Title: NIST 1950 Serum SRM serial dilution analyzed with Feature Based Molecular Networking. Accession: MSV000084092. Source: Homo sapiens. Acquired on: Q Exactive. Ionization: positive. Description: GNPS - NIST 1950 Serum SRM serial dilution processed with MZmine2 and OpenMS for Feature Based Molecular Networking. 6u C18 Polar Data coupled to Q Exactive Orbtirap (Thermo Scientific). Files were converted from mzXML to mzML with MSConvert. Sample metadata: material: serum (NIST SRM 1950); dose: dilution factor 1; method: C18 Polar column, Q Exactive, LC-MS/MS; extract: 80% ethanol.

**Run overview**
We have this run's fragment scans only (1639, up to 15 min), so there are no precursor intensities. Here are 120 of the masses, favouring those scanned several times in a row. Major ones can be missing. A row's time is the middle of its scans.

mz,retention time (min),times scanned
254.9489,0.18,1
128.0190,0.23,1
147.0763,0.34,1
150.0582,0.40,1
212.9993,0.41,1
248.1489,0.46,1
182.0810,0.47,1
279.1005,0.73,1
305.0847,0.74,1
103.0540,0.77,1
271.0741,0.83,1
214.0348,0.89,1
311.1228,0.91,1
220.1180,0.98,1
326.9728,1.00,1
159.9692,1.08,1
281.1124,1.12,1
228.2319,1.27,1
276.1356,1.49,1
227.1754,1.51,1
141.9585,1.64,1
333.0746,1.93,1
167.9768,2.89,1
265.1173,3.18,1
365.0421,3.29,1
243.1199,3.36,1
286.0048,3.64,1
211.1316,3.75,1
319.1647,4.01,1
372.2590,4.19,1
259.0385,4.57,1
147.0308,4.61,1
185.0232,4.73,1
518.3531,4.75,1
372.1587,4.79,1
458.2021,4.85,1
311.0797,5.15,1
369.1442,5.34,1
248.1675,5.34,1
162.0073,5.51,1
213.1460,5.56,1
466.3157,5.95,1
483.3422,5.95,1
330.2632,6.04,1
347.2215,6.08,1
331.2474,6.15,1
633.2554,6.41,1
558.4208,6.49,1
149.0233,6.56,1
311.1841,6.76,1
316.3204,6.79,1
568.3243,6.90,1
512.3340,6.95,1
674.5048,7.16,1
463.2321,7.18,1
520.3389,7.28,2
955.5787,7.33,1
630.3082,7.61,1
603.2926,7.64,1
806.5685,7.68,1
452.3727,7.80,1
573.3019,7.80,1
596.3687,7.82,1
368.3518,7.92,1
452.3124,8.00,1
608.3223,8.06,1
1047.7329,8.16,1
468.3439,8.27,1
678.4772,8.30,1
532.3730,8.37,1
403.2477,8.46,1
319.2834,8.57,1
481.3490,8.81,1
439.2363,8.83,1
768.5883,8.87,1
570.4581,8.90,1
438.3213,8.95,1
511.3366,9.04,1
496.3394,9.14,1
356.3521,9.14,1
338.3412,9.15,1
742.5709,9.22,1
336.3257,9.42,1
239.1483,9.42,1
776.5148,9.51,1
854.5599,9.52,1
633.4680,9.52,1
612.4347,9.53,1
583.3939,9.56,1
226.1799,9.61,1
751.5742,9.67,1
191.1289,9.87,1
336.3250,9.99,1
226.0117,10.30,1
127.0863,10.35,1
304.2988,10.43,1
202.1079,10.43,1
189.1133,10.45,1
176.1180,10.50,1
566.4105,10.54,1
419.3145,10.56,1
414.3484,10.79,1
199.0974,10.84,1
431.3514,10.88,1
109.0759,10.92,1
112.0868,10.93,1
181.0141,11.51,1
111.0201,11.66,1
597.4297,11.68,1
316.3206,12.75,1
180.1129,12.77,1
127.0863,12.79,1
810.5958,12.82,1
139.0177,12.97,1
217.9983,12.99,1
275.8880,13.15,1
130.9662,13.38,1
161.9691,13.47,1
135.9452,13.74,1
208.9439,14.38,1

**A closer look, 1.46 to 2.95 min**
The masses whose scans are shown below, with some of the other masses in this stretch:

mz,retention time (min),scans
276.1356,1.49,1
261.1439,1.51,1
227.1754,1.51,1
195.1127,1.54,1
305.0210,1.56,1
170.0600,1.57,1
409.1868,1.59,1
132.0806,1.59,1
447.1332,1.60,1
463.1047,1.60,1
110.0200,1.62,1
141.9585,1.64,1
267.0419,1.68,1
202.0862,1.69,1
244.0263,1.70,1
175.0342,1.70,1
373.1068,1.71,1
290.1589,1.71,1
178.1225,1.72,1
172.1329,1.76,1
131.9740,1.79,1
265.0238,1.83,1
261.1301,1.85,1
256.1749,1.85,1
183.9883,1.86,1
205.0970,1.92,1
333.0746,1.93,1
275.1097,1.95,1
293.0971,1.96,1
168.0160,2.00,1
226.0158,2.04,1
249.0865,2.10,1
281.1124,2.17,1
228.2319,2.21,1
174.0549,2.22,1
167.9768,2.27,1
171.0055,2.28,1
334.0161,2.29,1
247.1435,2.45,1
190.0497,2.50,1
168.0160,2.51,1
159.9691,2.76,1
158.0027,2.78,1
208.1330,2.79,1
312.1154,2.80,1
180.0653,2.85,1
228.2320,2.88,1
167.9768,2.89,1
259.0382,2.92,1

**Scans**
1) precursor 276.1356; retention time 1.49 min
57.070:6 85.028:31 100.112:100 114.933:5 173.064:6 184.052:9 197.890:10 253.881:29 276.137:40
Small ions: 100.112 C6H14N+, 85.028 C4H5O2+, 57.070 C4H9+. Formula candidates: C12H23NO4P+ 0.47. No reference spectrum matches.

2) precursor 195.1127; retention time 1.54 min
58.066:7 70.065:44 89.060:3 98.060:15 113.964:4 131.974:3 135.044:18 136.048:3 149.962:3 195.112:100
[M+H]+ of C10H14N2O2; a weak lead is O=C1C2CCCN2C(=O)C2CCCN12 or something close to it. Class: Carboxylic acids and derivatives.
Fragment ions: 58.066 C3H8N+ (C7H7NO2 lost) | 70.065 C4H8N+ (C6H7NO2 lost) | 98.060 C5H8NO+ (C5H7NO lost) | 135.044 C8H7O2+ (C2H8N2 lost) | 195.112 precursor

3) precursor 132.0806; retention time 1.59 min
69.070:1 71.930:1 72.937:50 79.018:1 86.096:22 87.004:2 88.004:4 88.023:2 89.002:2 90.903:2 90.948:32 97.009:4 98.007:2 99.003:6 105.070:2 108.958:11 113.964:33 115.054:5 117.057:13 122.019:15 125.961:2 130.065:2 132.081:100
Best ion formula, uncertain: C9H10N+. Much of the strong signal is not assigned to this ion.

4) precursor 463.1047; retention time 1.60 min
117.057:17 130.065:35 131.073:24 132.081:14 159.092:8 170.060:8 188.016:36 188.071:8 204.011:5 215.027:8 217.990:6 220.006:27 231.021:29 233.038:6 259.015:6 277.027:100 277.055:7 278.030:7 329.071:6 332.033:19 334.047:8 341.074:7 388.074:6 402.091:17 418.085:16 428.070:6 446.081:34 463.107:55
Precursor loses CH3NO to 418.085. Small ions: 159.092 C10H11N2+, 132.081 C9H10N+, 130.065 C9H8N+. Possible markers: 130.065 (indole methylene). No formula scored well. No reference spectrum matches.

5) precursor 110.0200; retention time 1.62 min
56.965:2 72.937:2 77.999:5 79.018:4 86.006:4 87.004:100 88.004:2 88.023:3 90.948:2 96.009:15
Likely inorganic or metal-containing ion.

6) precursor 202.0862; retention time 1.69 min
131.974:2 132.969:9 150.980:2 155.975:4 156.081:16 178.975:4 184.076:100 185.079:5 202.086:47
Precursor loses H2O to 184.076, CH2O2 to 156.081. Formula candidates: C12H12NO2+ 0.91. If right, neutral C12H11NO2, [M+H]+. Assuming C12H12NO2+: fragment formulas: 184.076 C12H10NO+, 156.081 C11H10N+. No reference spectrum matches.

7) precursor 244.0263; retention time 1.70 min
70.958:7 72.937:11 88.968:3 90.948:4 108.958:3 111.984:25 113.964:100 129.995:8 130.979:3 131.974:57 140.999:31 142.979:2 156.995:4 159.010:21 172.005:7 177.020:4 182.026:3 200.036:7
Likely inorganic or metal-containing ion.

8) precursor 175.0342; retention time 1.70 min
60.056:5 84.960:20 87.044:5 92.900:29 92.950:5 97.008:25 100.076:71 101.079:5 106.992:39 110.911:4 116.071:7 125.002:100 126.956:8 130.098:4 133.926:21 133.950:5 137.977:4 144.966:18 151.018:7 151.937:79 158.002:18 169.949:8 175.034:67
No formula scored well. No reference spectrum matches.

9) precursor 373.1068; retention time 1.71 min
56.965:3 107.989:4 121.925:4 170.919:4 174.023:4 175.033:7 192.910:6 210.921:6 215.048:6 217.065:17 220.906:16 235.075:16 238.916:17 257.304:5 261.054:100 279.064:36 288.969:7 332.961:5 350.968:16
Formula candidates: C23H17O5+ 0.28. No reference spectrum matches.

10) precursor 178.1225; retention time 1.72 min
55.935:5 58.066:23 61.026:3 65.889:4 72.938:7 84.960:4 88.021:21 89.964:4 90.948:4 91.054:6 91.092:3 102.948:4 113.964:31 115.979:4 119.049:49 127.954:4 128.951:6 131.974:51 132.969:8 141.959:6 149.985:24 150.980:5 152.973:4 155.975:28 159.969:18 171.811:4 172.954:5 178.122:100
Composition C11H16NO+; not identified further. Much of the strong signal is not assigned to this ion.

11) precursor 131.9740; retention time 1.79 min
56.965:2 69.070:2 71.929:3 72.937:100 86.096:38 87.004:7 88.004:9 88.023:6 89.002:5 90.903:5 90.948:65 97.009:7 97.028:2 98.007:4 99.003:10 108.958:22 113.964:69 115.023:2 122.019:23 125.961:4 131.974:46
Reads as iron adduct ion (FeC2H6NO2+).

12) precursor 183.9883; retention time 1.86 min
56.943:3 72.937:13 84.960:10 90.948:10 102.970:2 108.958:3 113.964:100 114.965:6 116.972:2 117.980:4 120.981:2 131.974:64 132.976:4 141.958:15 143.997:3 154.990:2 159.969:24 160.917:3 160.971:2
Likely inorganic or metal-containing ion.

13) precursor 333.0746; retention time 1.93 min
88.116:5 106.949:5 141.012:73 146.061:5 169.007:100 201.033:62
Likely COC(=O)Cc1cn(C2OC(CO)C(O)C2O)c(=S)[nH]c1=O (C12H16N2O7S, [M+H]+).
Fragment ions: 141.012 C5H5N2OS+ (C7H12O6 lost) | 146.061 C9H8NO+ (C3H9NO6S lost) | 169.007 C6H5N2O2S+ (C6H12O5 lost) | 201.033 C7H9N2O3S+ (piece *n1cc(CC(=O)OC)c(=O)[nH]c1=S)
Chance of each structure: COC(=O)Cc1cn(C2OC(CO)C(O)C2O)c(=S)[nH]c1=O as [M+H]+: 0.73 | COC(=O)CSc1[nH]c(=O)cc[n+]1C1OC(CO)C(O)C1O as [M+H]+: 0.04 | none of these: 0.23

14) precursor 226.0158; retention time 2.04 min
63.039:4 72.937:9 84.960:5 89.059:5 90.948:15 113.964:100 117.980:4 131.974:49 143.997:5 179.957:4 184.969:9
Reads as iron adduct ion (FeC5H15N2O2Cl+).

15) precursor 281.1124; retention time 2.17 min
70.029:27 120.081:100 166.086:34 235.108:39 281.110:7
[M+H]+ of C13H16N2O5; best candidate, uncertain: beta-aspartyl-phenylalanine, NC(CC(=O)NC(Cc1ccccc1)C(=O)O)C(=O)O.
Fragment ions: 70.029 C3H4NO+ | 120.081 C8H10N+ (C5H7NO5 lost) | 166.086 C9H12NO2+ (C4H5NO3 lost) | 235.108 C12H15N2O3+ (CH2O2 lost) | 281.110 precursor
Chance of each structure for C13H16N2O5 [M+H]+: beta-aspartyl-phenylalanine, NC(CC(=O)NC(Cc1ccccc1)C(=O)O)C(=O)O: 0.61 | Asp-Phe, NC(CC(=O)O)C(=O)NC(Cc1ccccc1)C(=O)O: 0.05 | none of these: 0.34

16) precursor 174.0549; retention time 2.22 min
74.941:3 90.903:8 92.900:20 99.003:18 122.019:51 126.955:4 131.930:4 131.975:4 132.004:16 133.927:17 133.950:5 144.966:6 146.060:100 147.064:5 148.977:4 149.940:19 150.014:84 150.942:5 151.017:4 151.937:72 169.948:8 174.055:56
Best ion formula, uncertain: C10H8NO2+. This spectrum alone may not be enough to confirm it. Much of the strong signal is not assigned to this ion.

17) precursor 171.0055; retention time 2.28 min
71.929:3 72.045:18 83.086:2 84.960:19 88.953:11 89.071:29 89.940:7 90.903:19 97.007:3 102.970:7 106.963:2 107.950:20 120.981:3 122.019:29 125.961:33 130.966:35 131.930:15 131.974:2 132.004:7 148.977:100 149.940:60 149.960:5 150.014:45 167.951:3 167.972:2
Likely inorganic or metal-containing ion.

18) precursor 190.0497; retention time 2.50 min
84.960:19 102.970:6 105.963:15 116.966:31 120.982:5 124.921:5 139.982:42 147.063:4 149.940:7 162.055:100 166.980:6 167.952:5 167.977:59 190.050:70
Likely Kynurenic acid, O=C(O)c1cc(=O)c2ccccc2[nH]1 (C10H7NO3, [M+H]+).

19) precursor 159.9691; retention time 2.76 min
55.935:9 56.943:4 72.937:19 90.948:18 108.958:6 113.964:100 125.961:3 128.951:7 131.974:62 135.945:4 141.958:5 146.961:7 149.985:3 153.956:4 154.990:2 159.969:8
Likely inorganic or metal-containing ion.

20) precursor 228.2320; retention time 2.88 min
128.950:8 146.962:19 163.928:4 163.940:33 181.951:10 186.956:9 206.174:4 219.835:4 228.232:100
Likely inorganic or metal-containing ion.

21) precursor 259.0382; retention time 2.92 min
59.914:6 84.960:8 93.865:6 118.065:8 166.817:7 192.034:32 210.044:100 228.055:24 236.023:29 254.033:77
Likely metal adduct ion.

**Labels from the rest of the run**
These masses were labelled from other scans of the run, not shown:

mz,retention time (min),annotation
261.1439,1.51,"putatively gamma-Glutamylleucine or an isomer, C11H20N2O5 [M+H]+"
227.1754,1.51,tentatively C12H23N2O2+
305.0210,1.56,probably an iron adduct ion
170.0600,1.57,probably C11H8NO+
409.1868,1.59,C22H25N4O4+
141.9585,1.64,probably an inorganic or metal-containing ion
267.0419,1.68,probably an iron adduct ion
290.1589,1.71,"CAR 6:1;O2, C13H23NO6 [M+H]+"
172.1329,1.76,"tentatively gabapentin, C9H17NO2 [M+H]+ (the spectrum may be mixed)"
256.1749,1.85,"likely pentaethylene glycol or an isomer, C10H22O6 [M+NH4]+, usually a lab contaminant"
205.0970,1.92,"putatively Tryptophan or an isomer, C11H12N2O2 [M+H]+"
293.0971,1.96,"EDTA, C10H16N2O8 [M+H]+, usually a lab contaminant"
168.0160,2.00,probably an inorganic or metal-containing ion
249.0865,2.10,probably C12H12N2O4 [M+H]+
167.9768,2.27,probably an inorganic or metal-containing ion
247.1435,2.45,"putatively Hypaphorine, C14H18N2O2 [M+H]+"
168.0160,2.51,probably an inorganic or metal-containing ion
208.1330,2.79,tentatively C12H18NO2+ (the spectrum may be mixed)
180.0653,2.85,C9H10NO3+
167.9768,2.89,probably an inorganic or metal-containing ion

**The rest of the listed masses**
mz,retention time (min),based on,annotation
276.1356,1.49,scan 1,not assigned
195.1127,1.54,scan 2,"tentatively O=C1C2CCCN2C(=O)C2CCCN12 or an isomer, C10H14N2O2 [M+H]+"
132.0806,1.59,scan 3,tentatively C9H10N+ (the spectrum may be mixed)
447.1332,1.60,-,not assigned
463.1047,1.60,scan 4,not assigned
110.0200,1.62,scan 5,probably an inorganic or metal-containing ion
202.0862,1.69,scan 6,not assigned
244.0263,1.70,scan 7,probably an inorganic or metal-containing ion
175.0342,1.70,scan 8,not assigned
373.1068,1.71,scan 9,not assigned
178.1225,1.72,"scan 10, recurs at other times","probably C11H16NO+ (the spectrum may be mixed) (perhaps background, or a peak's tail)"
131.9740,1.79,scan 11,probably an iron adduct ion
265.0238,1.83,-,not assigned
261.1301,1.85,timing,"probably [M+Na]+ of the molecule that gives 256.1749 (likely pentaethylene glycol or an isomer), usually a lab contaminant"
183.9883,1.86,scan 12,probably an inorganic or metal-containing ion
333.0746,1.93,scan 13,"likely COC(=O)Cc1cn(C2OC(CO)C(O)C2O)c(=S)[nH]c1=O, C12H16N2O7S [M+H]+"
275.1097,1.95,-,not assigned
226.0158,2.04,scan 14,probably an iron adduct ion
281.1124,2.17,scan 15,"tentatively beta-aspartyl-phenylalanine, C13H16N2O5 [M+H]+"
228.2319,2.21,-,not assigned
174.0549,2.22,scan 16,tentatively C10H8NO2+ (the spectrum may be mixed)
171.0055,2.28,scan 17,probably an inorganic or metal-containing ion
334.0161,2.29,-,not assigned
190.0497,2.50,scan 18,"likely Kynurenic acid, C10H7NO3 [M+H]+"
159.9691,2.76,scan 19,probably an inorganic or metal-containing ion
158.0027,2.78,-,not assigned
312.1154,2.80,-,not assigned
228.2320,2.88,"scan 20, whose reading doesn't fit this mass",not assigned
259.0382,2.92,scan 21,probably a metal adduct ion

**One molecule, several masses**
- At 1.85 min, 2 masses probably come from one molecule, likely pentaethylene glycol or an isomer (C10H22O6), usually a lab contaminant: 256.1749 [M+NH4]+ and 261.1301 [M+Na]+.